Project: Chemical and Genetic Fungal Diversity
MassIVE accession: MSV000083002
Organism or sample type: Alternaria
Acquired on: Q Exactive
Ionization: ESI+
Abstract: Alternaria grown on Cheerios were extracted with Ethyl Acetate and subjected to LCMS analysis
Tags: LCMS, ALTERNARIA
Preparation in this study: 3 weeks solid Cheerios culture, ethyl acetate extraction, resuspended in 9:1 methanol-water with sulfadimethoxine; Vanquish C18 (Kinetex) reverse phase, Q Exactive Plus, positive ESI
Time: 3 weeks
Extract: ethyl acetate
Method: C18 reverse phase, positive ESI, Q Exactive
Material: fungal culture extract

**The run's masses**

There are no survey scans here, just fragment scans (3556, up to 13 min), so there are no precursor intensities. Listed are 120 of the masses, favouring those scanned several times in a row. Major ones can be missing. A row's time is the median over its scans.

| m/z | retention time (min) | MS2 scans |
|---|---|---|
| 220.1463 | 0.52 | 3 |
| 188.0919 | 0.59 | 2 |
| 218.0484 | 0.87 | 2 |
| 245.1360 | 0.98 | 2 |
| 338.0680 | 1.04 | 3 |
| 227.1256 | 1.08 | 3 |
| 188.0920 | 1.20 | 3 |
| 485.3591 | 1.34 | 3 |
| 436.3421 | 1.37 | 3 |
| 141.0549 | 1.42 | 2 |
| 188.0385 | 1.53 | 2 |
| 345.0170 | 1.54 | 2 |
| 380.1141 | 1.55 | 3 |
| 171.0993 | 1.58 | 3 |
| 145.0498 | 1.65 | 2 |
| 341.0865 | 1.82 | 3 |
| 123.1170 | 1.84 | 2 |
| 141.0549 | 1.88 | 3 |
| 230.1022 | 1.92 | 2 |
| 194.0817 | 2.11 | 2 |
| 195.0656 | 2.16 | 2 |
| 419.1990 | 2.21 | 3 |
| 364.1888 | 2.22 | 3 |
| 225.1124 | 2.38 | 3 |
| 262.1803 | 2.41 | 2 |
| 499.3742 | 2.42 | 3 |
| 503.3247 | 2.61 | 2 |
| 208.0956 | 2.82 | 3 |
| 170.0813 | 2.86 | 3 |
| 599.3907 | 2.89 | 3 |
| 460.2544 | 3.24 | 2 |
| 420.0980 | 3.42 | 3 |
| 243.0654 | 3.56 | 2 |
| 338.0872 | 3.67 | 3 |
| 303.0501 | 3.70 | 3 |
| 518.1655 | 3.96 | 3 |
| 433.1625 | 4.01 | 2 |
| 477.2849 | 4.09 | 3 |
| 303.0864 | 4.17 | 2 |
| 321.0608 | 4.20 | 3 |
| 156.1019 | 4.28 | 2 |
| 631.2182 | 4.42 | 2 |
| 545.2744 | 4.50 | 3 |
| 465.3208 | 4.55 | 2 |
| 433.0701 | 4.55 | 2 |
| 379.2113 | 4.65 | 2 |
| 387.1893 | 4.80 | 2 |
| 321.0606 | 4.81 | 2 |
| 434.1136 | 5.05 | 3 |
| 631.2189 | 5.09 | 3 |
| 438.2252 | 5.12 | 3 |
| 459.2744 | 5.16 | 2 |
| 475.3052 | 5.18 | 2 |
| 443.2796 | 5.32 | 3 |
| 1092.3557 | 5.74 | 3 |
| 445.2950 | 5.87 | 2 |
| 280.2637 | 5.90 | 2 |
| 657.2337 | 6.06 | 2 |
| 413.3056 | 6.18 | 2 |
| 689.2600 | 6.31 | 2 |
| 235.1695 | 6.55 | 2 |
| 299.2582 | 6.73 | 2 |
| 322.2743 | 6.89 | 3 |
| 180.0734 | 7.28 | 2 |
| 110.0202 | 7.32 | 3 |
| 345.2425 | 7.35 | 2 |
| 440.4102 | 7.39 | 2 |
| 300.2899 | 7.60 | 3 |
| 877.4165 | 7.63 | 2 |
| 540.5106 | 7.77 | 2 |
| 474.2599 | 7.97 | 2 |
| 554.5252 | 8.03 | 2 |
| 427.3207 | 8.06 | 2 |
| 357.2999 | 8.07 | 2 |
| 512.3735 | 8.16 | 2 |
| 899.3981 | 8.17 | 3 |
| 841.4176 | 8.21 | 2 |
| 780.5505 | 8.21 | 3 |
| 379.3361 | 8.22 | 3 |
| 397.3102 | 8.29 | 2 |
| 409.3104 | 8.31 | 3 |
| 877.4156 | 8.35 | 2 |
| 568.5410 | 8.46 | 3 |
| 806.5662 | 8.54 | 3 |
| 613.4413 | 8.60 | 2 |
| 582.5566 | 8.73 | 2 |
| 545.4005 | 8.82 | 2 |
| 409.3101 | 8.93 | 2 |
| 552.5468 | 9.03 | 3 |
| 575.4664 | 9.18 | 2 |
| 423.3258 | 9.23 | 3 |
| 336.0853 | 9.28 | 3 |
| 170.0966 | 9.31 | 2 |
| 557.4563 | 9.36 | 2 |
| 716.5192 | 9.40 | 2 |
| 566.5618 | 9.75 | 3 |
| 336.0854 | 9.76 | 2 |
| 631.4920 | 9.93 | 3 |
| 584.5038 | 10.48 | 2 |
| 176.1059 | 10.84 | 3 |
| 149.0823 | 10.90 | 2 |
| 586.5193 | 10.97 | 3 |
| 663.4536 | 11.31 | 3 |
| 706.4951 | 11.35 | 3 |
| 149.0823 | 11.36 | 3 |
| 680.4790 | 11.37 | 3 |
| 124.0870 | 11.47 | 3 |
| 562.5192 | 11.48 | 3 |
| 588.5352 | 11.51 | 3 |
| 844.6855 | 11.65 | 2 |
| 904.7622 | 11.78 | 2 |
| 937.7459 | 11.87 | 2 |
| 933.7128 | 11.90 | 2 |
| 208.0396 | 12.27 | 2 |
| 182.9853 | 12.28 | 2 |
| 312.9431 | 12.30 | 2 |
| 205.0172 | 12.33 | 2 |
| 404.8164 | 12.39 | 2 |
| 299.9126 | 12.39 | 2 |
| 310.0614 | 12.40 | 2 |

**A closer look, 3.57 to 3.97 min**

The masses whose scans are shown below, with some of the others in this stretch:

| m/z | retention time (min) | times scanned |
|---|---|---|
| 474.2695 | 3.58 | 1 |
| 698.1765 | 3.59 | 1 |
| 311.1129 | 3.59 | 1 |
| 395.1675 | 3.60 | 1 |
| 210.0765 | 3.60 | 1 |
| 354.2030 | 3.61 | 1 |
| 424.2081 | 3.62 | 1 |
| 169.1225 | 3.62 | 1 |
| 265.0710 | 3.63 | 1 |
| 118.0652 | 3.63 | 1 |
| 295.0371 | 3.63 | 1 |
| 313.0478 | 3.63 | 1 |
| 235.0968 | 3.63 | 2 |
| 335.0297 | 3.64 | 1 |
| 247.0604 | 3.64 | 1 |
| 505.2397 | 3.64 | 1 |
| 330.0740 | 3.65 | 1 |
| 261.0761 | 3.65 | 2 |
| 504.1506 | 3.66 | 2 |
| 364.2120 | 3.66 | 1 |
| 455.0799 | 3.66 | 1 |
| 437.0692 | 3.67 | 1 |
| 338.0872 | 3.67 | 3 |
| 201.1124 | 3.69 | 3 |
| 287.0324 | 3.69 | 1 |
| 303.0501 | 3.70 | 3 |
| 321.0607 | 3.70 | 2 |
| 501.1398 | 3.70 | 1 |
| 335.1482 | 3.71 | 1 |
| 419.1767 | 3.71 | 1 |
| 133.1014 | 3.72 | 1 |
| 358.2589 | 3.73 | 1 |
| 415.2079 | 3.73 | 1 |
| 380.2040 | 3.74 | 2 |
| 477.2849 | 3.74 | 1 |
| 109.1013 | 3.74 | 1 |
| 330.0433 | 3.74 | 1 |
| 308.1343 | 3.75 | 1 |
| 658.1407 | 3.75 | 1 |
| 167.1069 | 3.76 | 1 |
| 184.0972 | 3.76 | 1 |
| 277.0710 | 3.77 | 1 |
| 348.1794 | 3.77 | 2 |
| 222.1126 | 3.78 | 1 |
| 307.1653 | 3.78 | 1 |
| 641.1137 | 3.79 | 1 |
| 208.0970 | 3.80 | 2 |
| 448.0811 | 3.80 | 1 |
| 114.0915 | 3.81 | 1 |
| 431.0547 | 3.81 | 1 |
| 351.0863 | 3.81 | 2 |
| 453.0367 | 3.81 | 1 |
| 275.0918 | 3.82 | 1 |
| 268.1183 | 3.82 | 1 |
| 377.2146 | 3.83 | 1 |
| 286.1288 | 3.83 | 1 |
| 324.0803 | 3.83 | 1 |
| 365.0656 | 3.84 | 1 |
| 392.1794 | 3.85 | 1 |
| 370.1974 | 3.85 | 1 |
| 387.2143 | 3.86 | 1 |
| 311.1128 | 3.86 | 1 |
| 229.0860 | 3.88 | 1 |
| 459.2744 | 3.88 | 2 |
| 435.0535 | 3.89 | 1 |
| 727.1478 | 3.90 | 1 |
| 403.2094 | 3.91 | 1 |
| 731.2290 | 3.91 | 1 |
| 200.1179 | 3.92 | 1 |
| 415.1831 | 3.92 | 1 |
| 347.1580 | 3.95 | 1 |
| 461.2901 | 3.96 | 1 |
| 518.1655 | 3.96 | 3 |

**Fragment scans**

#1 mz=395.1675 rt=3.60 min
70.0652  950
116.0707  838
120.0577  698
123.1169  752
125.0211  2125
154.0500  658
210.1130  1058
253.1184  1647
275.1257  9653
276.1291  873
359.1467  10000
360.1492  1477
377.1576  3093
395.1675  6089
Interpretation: Ion C18H28NaO8+, likely [M+Na]+ of C18H28O8; structure open. Estimated probability 0.79.
Peak assignments: 395.1675: precursor; 377.1576: C18H26NaO7+ loss of H2O; 275.1257: C14H20NaO4+ loss of C4H8O4; 125.0211: C4H6NaO3+; 123.1169: C9H15+

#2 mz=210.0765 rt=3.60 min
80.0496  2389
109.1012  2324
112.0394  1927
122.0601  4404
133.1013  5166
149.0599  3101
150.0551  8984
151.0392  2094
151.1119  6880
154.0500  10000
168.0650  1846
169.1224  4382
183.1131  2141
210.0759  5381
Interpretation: Tentative composition C10H12NO4+. Estimated probability 0.56.
Peak assignments: 210.0759: precursor; 168.0650: C8H10NO3+ loss of C2H2O; 154.0500: C7H8NO3+ loss of C3H4O; 151.0392: C8H7O3+ loss of C2H5NO; 150.0551: C8H8NO2+ loss of C2H4O2; 149.0599: C9H9O2+ loss of CH3NO2; 122.0601: C7H8NO+ loss of C3H4O3; 112.0394: C5H6NO2+ loss of C5H6O2; 80.0496: C5H6N+ loss of C5H6O4
Possible structures for C10H11NO4 [M+H]+ (probability): dimethyl 5-aminobenzene-1,3-dicarboxylate, COC(=O)c1cc(N)cc(C(=O)OC)c1: 0.16; other: 0.84

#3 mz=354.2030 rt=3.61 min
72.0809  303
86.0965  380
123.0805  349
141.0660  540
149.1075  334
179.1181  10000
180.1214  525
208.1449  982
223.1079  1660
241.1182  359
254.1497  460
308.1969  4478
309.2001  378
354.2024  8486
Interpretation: Precursor loses CH2O2 to 308.1969. Ranked ion formulas (unconfirmed): C17H28N3O5+, score 0.73. The first would be C17H27N3O5 as [M+H]+. Under C17H28N3O5+: assigned product ions: 308.1969 C16H26N3O3+, 254.1497 C12H20N3O3+, 223.1079 C11H15N2O3+, 208.1449 C11H18N3O+, 179.1181 C10H15N2O+, 141.0660 C6H9N2O2+. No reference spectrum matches.

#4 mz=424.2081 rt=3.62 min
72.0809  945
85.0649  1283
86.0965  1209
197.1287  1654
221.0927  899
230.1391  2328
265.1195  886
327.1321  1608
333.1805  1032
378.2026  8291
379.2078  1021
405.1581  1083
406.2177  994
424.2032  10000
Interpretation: Precursor loses CH2O2 to 378.2026. Ranked ion formulas (unconfirmed): C20H30N3O7+, score 0.79. The first would be C20H29N3O7 as [M+H]+. Under C20H30N3O7+: fragment formulas: 378.2026 C19H28N3O5+, 333.1805 C18H25N2O4+, 230.1391 C11H20NO4+, 221.0927 C11H13N2O3+, 197.1287 C10H17N2O2+, 86.0965 C5H12N+, 85.0649 C5H9O+, 72.0809 C4H10N+. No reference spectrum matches.

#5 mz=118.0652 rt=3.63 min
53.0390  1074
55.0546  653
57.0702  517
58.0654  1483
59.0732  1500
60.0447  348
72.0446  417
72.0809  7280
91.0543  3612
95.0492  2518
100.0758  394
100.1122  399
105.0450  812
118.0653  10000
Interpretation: Tentative composition C8H8N+.

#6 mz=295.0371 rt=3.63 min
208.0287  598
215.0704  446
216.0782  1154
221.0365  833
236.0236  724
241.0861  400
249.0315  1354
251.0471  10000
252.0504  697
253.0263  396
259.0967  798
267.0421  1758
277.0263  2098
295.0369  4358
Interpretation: Tentative composition C14H12ClO5+. Estimated probability 0.56.
Peak assignments: 295.0369: precursor; 277.0263: C14H10ClO4+ loss of H2O; 267.0421: C13H12ClO4+ loss of CO; 251.0471: C13H12ClO3+ loss of CO2; 249.0315: C13H10ClO3+ loss of CH2O2; 221.0365: C12H10ClO2+ loss of C2H2O3; 216.0782: C13H12O3+•; 215.0704: C13H11O3+ loss of CHClO2

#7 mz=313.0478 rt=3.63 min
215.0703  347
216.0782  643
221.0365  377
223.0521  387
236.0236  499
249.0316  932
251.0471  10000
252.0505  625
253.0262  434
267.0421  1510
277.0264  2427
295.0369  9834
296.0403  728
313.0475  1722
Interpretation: Ion C14H14ClO6+, likely [M+H]+ of C14H13ClO6; structure open. Estimated probability 0.86.
Peak assignments: 313.0475: precursor; 295.0369: C14H12ClO5+ loss of H2O; 277.0264: C14H10ClO4+ loss of 2 H2O; 267.0421: C13H12ClO4+ loss of CH2O2; 253.0262: C12H10ClO4+ loss of C2H4O2; 251.0471: C13H12ClO3+ loss of CH2O3; 249.0316: C13H10ClO3+ loss of CH2O2 + H2O

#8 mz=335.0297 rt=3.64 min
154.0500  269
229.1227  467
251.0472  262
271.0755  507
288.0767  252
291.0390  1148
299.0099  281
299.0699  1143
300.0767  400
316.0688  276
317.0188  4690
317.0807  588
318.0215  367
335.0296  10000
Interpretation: Elutes with scan 7, and the two masses fit one molecule, C14H13ClO6, as [M+H]+ there and [M+Na]+ here. That would make the ion C14H13ClNaO6+.
Peak assignments: 335.0296: precursor; 317.0188: C14H11ClNaO5+ loss of H2O; 291.0390: C13H13ClNaO4+ loss of CO2; 251.0472: C13H12ClO3+ loss of CHNaO3

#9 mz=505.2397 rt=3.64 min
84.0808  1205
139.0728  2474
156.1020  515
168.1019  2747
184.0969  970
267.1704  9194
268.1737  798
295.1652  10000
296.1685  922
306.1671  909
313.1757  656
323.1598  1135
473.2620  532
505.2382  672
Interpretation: Low-mass fragments fit 156.1020 C8H14NO2+, 84.0808 C5H10N+. Formula: undetermined. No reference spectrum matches.

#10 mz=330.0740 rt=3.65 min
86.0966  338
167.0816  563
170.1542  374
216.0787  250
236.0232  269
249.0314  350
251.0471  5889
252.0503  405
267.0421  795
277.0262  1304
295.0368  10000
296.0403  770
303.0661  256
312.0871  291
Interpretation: Appears at about the same time as scan 7, and the two masses fit one molecule, C14H13ClO6, as [M+H]+ there and [M+NH4]+ here. That would make the ion C14H17ClNO6+.
Peak assignments: 295.0368: C14H12ClO5+ loss of H2O + NH3; 277.0262: C14H10ClO4+ loss of 2 H2O + NH3; 267.0421: C13H12ClO4+ loss of CH5NO2; 251.0471: C13H12ClO3+ loss of CH5NO3

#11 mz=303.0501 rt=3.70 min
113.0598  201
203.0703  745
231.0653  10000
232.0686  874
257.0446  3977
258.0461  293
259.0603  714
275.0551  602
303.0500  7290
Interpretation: Composition C15H11O7+; not identified further. Estimated probability 1.00.
Peak assignments: 303.0500: precursor; 275.0551: C14H11O6+ loss of CO; 259.0603: C14H11O5+ loss of CO2; 257.0446: C14H9O5+ loss of CH2O2; 231.0653: C13H11O4+ loss of C2O3; 203.0703: C12H11O3+ loss of C3O4

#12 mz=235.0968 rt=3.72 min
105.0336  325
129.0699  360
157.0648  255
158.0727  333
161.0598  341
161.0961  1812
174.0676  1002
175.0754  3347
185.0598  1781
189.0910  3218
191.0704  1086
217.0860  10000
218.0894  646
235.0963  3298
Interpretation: Ion C13H15O4+, likely [M+H]+ of C13H14O4; structure open. Estimated probability 0.83.
Peak assignments: 235.0963: precursor; 217.0860: C13H13O3+ loss of H2O; 191.0704: C11H11O3+ loss of C2H4O; 189.0910: C12H13O2+ loss of CH2O2; 185.0598: C12H9O2+; 175.0754: C11H11O2+ loss of C2H4O2; 174.0676: C11H10O2+•; 161.0961: C11H13O+ loss of C2H2O3

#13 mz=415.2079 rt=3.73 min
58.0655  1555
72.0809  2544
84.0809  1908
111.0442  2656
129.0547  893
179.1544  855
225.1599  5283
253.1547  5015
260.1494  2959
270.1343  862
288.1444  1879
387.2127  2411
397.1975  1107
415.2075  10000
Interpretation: Formula only (level 4): C19H30N2O8, [M+H]+.
Peak assignments: 415.2075: precursor; 397.1975: C19H29N2O7+ loss of H2O; 387.2127: C18H31N2O7+ loss of CO; 288.1444: C13H22NO6+ loss of C6H9NO2; 270.1343: C13H20NO5+ loss of C6H11NO3; 260.1494: C12H22NO5+ loss of C7H9NO3; 253.1547: C13H21N2O3+ loss of C6H10O5; 225.1599: C12H21N2O2+ loss of C7H10O6; 179.1544: C11H19N2+; 129.0547: C6H9O3+; 111.0442: C6H7O2+; 84.0809: C5H10N+; 72.0809: C4H10N+; 58.0655: C3H8N+

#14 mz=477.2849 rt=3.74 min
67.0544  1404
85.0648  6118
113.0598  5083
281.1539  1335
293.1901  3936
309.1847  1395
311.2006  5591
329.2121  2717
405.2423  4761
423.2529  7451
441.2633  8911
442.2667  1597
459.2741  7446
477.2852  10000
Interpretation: Composition C27H41O7+; not identified further. Estimated probability 0.95.
Peak assignments: 477.2852: precursor; 459.2741: C27H39O6+ loss of H2O; 441.2633: C27H37O5+ loss of 2 H2O; 423.2529: C27H35O4+ loss of 3 H2O; 405.2423: C27H33O3+; 329.2121: C21H29O3+ loss of C6H12O4; 311.2006: C21H27O2+ loss of C6H14O5; 113.0598: C6H9O2+; 85.0648: C5H9O+; 67.0544: C5H7+

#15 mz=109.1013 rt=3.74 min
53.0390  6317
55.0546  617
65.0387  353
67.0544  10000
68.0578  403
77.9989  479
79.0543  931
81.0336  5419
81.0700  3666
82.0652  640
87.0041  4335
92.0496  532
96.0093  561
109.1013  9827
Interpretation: Composition C8H13+; not identified further. Estimated probability 1.00.
Peak assignments: 109.1013: precursor; 81.0700: C6H9+ loss of C2H4; 79.0543: C6H7+ loss of C2H6; 67.0544: C5H7+ loss of C3H6; 55.0546: C4H7+ loss of C4H6; 53.0390: C4H5+ loss of C4H8

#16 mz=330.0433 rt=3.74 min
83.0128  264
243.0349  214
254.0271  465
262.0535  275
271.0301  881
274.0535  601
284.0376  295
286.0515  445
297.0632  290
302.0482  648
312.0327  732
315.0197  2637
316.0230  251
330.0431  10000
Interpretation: Ion C16H12NO5S+, likely [M+H]+ of C16H11NO5S; structure open. Estimated probability 0.97.
Peak assignments: 330.0431: precursor; 315.0197: C15H9NO5S+•; 312.0327: C16H10NO4S+ loss of H2O; 302.0482: C15H12NO4S+ loss of CO; 297.0632: C16H11NO5+•; 284.0376: C15H10NO3S+ loss of CH2O2; 274.0535: C14H12NO3S+ loss of C2O2; 271.0301: C14H9NO3S+•; 254.0271: C14H8NO2S+ loss of C2H4O3; 83.0128: C4H3O2+

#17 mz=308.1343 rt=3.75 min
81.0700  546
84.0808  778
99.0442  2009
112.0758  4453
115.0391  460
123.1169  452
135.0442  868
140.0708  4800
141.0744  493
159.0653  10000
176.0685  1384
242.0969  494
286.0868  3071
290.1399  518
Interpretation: Composition C12H22NO8+; not identified further. Estimated probability 0.97.
Peak assignments: 159.0653: C7H11O4+ loss of C5H11NO4; 135.0442: C8H7O2+; 123.1169: C9H15+ loss of C3H7NO8; 115.0391: C5H7O3+ loss of C7H15NO5; 99.0442: C5H7O2+; 81.0700: C6H9+

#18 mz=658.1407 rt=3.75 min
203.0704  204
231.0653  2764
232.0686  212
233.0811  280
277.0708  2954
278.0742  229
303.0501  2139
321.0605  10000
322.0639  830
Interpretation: Composition C30H28NO16+; not identified further. Another ion of the same compound would help confirm this. Estimated probability 0.91.
Peak assignments: 321.0605: C15H13O8+; 303.0501: C15H11O7+; 277.0708: C14H13O6+; 231.0653: C13H11O4+

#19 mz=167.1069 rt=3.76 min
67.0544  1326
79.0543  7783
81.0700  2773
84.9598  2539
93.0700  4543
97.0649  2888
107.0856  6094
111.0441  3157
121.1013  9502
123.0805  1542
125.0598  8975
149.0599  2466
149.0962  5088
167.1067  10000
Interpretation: Composition C10H15O2+; not identified further. Estimated probability 1.00.
Peak assignments: 167.1067: precursor; 149.0962: C10H13O+ loss of H2O; 125.0598: C7H9O2+ loss of C3H6; 123.0805: C8H11O+ loss of C2H4O; 121.1013: C9H13+ loss of CH2O2; 111.0441: C6H7O2+ loss of C4H8; 107.0856: C8H11+ loss of C2H4O2; 97.0649: C6H9O+ loss of C4H6O; 93.0700: C7H9+ loss of C3H6O2; 81.0700: C6H9+ loss of C4H6O2; 79.0543: C6H7+ loss of C4H8O2; 67.0544: C5H7+ loss of C5H8O2

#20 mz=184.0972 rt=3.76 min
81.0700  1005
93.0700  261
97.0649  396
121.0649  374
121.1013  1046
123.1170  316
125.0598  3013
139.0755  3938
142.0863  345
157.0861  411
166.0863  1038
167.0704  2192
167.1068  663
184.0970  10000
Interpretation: Composition C9H14NO3+; not identified further. Estimated probability 1.00.
Peak assignments: 184.0970: precursor; 167.0704: C9H11O3+ loss of NH3; 166.0863: C9H12NO2+ loss of H2O; 157.0861: C8H13O3+ loss of HCN; 142.0863: C7H12NO2+ loss of C2H2O; 139.0755: C8H11O2+ loss of CH3NO; 125.0598: C7H9O2+ loss of C2H5NO; 121.0649: C8H9O+ loss of CH5NO2; 97.0649: C6H9O+ loss of C3H5NO2; 93.0700: C7H9+ loss of C2H5NO3; 81.0700: C6H9+ loss of C3H5NO3

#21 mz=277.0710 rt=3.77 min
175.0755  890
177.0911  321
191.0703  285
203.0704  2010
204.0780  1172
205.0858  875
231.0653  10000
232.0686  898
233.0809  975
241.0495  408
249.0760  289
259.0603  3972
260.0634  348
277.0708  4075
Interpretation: Composition C14H13O6+; not identified further. Estimated probability 1.00.
Peak assignments: 277.0708: precursor; 259.0603: C14H11O5+ loss of H2O; 241.0495: C14H9O4+ loss of 2 H2O; 233.0809: C13H13O4+ loss of CO2; 231.0653: C13H11O4+ loss of CH2O2; 205.0858: C12H13O3+ loss of C2O3; 204.0780: C12H12O3+•; 203.0704: C12H11O3+ loss of C2H2O3; 175.0755: C11H11O2+ loss of C3H2O4

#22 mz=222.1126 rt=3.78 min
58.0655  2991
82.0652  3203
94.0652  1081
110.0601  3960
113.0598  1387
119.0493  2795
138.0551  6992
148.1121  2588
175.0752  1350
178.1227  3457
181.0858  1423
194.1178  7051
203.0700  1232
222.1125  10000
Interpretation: Composition C12H16NO3+; not identified further. Estimated probability 0.99.
Peak assignments: 222.1125: precursor; 194.1178: C11H16NO2+ loss of CO; 181.0858: C10H13O3+ loss of C2H3N; 178.1227: C11H16NO+ loss of CO2; 175.0752: C11H11O2+ loss of CH5NO; 148.1121: C10H14N+ loss of C2H2O3; 138.0551: C7H8NO2+ loss of C5H8O; 119.0493: C8H7O+ loss of C4H9NO2; 113.0598: C6H9O2+ loss of C6H7NO; 110.0601: C6H8NO+ loss of C6H8O2; 94.0652: C6H8N+ loss of C6H8O3; 82.0652: C5H8N+ loss of C7H8O3; 58.0655: C3H8N+ loss of C9H8O3

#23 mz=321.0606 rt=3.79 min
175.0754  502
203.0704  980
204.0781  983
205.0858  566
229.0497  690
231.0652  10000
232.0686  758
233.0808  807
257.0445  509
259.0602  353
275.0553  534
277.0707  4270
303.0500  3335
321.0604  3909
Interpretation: Tentative: alternarian acid (C15H12O8, [M+H]+), COc1cc(O)c(C(=O)O)c(-c2c(C)cc(C(=O)O)oc2=O)c1, or a close isomer.
Peak assignments: 321.0604: precursor; 303.0500: C15H11O7+ loss of H2O; 277.0707: C14H13O6+ loss of CO2; 275.0553: C14H11O6+ loss of CH2O2; 259.0602: C14H11O5+ loss of CH2O3; 257.0445: C14H9O5+ loss of CH2O2 + H2O; 231.0652: C13H11O4+ loss of C2H2O4

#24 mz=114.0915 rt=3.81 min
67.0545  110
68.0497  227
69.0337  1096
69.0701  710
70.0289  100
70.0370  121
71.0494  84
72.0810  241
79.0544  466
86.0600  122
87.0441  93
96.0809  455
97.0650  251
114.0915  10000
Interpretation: Composition C6H12NO+; not identified further. Estimated probability 1.00.
Peak assignments: 114.0915: precursor; 97.0650: C6H9O+ loss of NH3; 96.0809: C6H10N+ loss of H2O; 86.0600: C4H8NO+ loss of C2H4; 79.0544: C6H7+ loss of H2O + NH3; 72.0810: C4H10N+ loss of C2H2O; 71.0494: C4H7O+ loss of C2H5N; 70.0289: C3H4NO+ loss of C3H8; 69.0701: C5H9+ loss of CH3NO; 69.0337: C4H5O+ loss of C2H7N; 68.0497: C4H6N+ loss of C2H6O; 67.0545: C5H7+ loss of CH5NO

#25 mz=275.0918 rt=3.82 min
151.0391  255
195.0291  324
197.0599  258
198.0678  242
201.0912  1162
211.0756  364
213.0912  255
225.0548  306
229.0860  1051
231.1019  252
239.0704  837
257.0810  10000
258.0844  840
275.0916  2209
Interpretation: Composition C15H15O5+; not identified further. Estimated probability 1.00.
Peak assignments: 275.0916: precursor; 257.0810: C15H13O4+ loss of H2O; 239.0704: C15H11O3+ loss of 2 H2O; 229.0860: C14H13O3+ loss of CH2O2; 201.0912: C13H13O2+ loss of C2H2O3

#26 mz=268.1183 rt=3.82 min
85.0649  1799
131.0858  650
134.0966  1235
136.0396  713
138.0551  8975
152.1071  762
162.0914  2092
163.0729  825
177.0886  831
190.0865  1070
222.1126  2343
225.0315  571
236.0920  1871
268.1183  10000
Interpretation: Tentative composition C13H18NO5+. Estimated probability 0.81.
Peak assignments: 268.1183: precursor; 236.0920: C12H14NO4+ loss of CH4O; 222.1126: C12H16NO3+ loss of CH2O2; 190.0865: C11H12NO2+ loss of C2H6O3; 162.0914: C10H12NO+ loss of C3H6O4; 152.1071: C9H14NO+ loss of C4H4O4; 138.0551: C7H8NO2+ loss of C6H10O3; 136.0396: C7H6NO2+ loss of C6H12O3; 134.0966: C9H12N+ loss of C4H6O5; 131.0858: C10H11+ loss of C3H7NO5; 85.0649: C5H9O+ loss of C8H9NO4

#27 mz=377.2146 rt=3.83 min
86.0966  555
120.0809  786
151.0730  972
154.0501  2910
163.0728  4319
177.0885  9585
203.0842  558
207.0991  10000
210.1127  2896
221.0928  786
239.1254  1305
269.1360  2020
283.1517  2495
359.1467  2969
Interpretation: C14H28N6O6, [M+H]+: COCN(CO)c1nc(N(COC)COC)nc(N(COC)COC)n1 or an isomer (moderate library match).
Peak assignments: 283.1517: C11H19N6O3+; 207.0991: C8H11N6O+; 177.0885: C7H9N6+; 163.0728: C6H7N6+

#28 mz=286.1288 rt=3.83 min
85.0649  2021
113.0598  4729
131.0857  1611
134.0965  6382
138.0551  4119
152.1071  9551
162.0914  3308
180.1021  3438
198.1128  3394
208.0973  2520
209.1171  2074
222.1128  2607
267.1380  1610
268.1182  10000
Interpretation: Ion C13H20NO6+, likely [M+H]+ of C13H19NO6; structure open. Estimated probability 0.96.
Peak assignments: 268.1182: C13H18NO5+ loss of H2O; 222.1128: C12H16NO3+ loss of CH2O2 + H2O; 209.1171: C12H17O3+ loss of CH3NO3; 208.0973: C11H14NO3+ loss of C2H6O3; 198.1128: C10H16NO3+ loss of C3H4O3; 180.1021: C10H14NO2+ loss of C3H6O4; 162.0914: C10H12NO+ loss of C3H8O5; 152.1071: C9H14NO+ loss of C4H6O5; 138.0551: C7H8NO2+ loss of C6H12O4; 134.0965: C9H12N+ loss of C4H8O6; 131.0857: C10H11+ loss of C3H9NO6; 113.0598: C6H9O2+ loss of C7H11NO4; 85.0649: C5H9O+

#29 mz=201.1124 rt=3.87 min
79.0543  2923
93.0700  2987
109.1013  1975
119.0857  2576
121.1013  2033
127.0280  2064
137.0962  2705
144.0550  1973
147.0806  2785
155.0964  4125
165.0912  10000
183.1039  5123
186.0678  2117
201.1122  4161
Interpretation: Ion C10H17O4+, likely [M+H]+ of C10H16O4; structure open. Estimated probability 0.90.
Peak assignments: 201.1122: precursor; 165.0912: C10H13O2+ loss of 2 H2O; 147.0806: C10H11O+ loss of 3 H2O; 137.0962: C9H13O+ loss of CH2O2 + H2O; 121.1013: C9H13+ loss of CH4O4; 119.0857: C9H11+; 109.1013: C8H13+ loss of C2H4O4; 93.0700: C7H9+ loss of C3H8O4; 79.0543: C6H7+ loss of C4H10O4

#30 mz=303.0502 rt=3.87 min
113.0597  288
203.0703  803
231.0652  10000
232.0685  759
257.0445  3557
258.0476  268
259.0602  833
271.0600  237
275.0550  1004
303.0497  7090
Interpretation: Appears at about the same time as scan 23, and together they fit one molecule, C15H12O8, as [M+H]+ there and [M+H-H2O]+ here. That would make the ion C15H11O7+.
Peak assignments: 303.0497: precursor; 275.0550: C14H11O6+ loss of CO; 259.0602: C14H11O5+ loss of CO2; 257.0445: C14H9O5+ loss of CH2O2; 231.0652: C13H11O4+ loss of C2O3; 203.0703: C12H11O3+ loss of C3O4

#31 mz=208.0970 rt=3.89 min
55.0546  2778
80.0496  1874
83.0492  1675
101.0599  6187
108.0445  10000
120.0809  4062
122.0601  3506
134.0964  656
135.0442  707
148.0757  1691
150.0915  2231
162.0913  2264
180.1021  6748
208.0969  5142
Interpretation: Composition C11H14NO3+; not identified further. Estimated probability 0.99.
Peak assignments: 208.0969: precursor; 180.1021: C10H14NO2+ loss of CO; 162.0913: C10H12NO+ loss of CH2O2; 150.0915: C9H12NO+ loss of C2H2O2; 148.0757: C9H10NO+ loss of C2H4O2; 135.0442: C8H7O2+ loss of C3H7NO; 134.0964: C9H12N+ loss of C2H2O3; 122.0601: C7H8NO+ loss of C4H6O2; 120.0809: C8H10N+ loss of C3H4O3; 108.0445: C6H6NO+ loss of C5H8O2; 101.0599: C5H9O2+ loss of C6H5NO; 83.0492: C5H7O+ loss of C6H7NO2; 80.0496: C5H6N+ loss of C6H8O3; 55.0546: C4H7+ loss of C7H7NO3

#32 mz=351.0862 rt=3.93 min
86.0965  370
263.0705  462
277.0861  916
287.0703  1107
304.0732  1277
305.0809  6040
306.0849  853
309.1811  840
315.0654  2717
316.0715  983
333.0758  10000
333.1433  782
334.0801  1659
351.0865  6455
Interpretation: Ion C20H15O6+, likely [M+H]+ of C20H14O6; structure open. Estimated probability 0.86.
Peak assignments: 351.0865: precursor; 333.0758: C20H13O5+ loss of H2O; 315.0654: C20H11O4+ loss of 2 H2O; 305.0809: C19H13O4+ loss of CH2O2; 304.0732: C19H12O4+•; 287.0703: C19H11O3+ loss of CH2O2 + H2O; 277.0861: C18H13O3+ loss of C2H2O3; 263.0705: C17H11O3+ loss of C3H4O3
Possible structures for C20H14O6 [M+H]+ (probability): 4,7,8,9,10-pentahydroxy-8,9-dihydro-7H-perylen-3-one, O=C1C=Cc2c3ccc(O)c4c3c(c3ccc(O)c1c23)C(O)C(O)C4O: 0.23; Stemphyltoxin II, O=C1CCC2(O)c3c(ccc(O)c31)-c1ccc(O)c3c1C2C1OC1C3=O: 0.20; Alteichin, O=C1CC(O)C2c3c(ccc(O)c31)-c1ccc(O)c3c1C2(O)C=CC3=O: 0.16; other: 0.41

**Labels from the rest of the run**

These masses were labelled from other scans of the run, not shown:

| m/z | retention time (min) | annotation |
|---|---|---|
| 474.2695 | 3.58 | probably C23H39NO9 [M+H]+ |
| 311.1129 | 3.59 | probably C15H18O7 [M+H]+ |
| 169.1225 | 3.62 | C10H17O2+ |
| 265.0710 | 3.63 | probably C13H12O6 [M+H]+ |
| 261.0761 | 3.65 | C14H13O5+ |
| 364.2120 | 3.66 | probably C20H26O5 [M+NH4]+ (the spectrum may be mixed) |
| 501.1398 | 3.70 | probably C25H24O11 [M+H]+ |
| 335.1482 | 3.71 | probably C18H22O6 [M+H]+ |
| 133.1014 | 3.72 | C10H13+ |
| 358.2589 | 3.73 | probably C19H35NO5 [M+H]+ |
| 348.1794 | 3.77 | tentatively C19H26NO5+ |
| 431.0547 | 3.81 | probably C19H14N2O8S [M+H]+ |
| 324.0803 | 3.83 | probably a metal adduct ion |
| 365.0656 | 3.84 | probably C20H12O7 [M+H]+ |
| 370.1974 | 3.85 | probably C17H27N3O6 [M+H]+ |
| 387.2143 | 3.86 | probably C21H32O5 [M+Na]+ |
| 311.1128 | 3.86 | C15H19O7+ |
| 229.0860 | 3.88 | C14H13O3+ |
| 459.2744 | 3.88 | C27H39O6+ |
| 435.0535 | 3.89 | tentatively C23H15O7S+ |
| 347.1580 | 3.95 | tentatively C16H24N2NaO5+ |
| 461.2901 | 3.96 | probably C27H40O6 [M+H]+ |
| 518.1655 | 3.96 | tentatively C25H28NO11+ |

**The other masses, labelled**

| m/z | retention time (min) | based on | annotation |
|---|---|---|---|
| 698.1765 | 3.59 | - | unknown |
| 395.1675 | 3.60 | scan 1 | probably C18H28O8 [M+Na]+ |
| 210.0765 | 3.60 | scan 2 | tentatively C10H12NO4+ |
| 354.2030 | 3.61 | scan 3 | unknown |
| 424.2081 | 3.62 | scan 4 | unknown |
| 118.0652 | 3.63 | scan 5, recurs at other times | tentatively C8H8N+ (perhaps background, or a peak's tail) |
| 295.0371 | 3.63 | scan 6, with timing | probably [M+H-H2O]+ of the molecule that gives 313.0478 (C14H13ClO6) |
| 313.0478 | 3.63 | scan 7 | probably C14H13ClO6 [M+H]+ |
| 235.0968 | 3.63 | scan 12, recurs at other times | probably C13H14O4 [M+H]+ (perhaps background, or a peak's tail) |
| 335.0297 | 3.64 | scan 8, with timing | probably [M+Na]+ of the molecule that gives 313.0478 (C14H13ClO6) |
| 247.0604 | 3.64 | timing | probably [M+H-H2O]+ of the molecule that gives 265.0710 (C13H12O6) |
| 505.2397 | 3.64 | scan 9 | unknown |
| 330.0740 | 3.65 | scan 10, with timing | probably [M+NH4]+ of the molecule that gives 313.0478 (C14H13ClO6) |
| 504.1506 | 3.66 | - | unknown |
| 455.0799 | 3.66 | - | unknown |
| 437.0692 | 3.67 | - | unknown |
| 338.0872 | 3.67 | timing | probably [M+NH4]+ of the molecule that gives 321.0607 (tentatively alternarian acid or an isomer) |
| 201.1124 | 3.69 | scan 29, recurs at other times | probably C10H16O4 [M+H]+ (perhaps background, or a peak's tail) |
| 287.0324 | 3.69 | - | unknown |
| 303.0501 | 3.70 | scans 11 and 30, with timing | probably [M+H-H2O]+ of the molecule that gives 321.0607 (tentatively alternarian acid or an isomer) |
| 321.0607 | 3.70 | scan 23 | tentatively alternarian acid or an isomer, C15H12O8 [M+H]+ |
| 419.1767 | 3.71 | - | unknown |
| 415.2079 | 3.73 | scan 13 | probably C19H30N2O8 [M+H]+ |
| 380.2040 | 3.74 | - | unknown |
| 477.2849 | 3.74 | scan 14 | C27H41O7+ |
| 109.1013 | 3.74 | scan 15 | C8H13+ |
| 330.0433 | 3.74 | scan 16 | probably C16H11NO5S [M+H]+ |
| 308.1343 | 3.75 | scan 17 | C12H22NO8+ |
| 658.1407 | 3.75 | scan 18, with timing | probably [2M+NH4]+ of the molecule that gives 321.0607 (tentatively alternarian acid or an isomer) |
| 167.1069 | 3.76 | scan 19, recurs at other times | C10H15O2+ (perhaps background, or a peak's tail) |
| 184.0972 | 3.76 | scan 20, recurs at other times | C9H14NO3+ (perhaps background, or a peak's tail) |
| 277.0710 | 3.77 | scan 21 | C14H13O6+ |
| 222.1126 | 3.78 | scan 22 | C12H16NO3+ |
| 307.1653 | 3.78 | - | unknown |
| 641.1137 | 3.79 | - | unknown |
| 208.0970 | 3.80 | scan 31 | C11H14NO3+ |
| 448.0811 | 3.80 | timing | probably [M+NH4]+ of the molecule that gives 431.0547 (C19H14N2O8S) |
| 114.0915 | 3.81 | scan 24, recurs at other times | C6H12NO+ (perhaps background, or a peak's tail) |
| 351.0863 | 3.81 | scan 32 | probably C20H14O6 [M+H]+ |
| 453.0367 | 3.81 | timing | probably [M+Na]+ of the molecule that gives 431.0547 (C19H14N2O8S) |
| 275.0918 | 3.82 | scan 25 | C15H15O5+ |
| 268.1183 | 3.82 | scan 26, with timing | probably [M+H-H2O]+ of the molecule that gives 286.1288 (C13H19NO6) |
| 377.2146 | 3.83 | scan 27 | tentatively COCN(CO)c1nc(N(COC)COC)nc(N(COC)COC)n1 or an isomer, C14H28N6O6 [M+H]+, usually a lab contaminant |
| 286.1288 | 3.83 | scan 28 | probably C13H19NO6 [M+H]+ |
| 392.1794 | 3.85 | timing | probably [M+Na]+ of the molecule that gives 370.1974 (C17H27N3O6) |
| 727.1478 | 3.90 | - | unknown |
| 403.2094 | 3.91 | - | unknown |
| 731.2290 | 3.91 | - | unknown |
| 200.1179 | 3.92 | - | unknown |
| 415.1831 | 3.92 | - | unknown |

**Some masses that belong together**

- At 3.63 min, 2 masses probably come from one molecule, C13H12O6: 265.0710 [M+H]+ and 247.0604 [M+H-H2O]+.
- At 3.63 min, 4 masses probably come from one molecule, C14H13ClO6: 313.0478 [M+H]+, 335.0297 [M+Na]+, 330.0740 [M+NH4]+ and 295.0371 [M+H-H2O]+.
- At 3.70 min, 4 masses probably come from one molecule, tentatively alternarian acid or an isomer (C15H12O8): 321.0607 [M+H]+, 338.0872 [M+NH4]+, 303.0501 [M+H-H2O]+ and 658.1407 [2M+NH4]+.
- At 3.81 min, 3 masses probably come from one molecule, C19H14N2O8S: 431.0547 [M+H]+, 453.0367 [M+Na]+ and 448.0811 [M+NH4]+.
- At 3.83 min, 2 masses probably come from one molecule, C13H19NO6: 286.1288 [M+H]+ and 268.1183 [M+H-H2O]+.
- At 3.85 min, 2 masses probably come from one molecule, C17H27N3O6: 370.1974 [M+H]+ and 392.1794 [M+Na]+.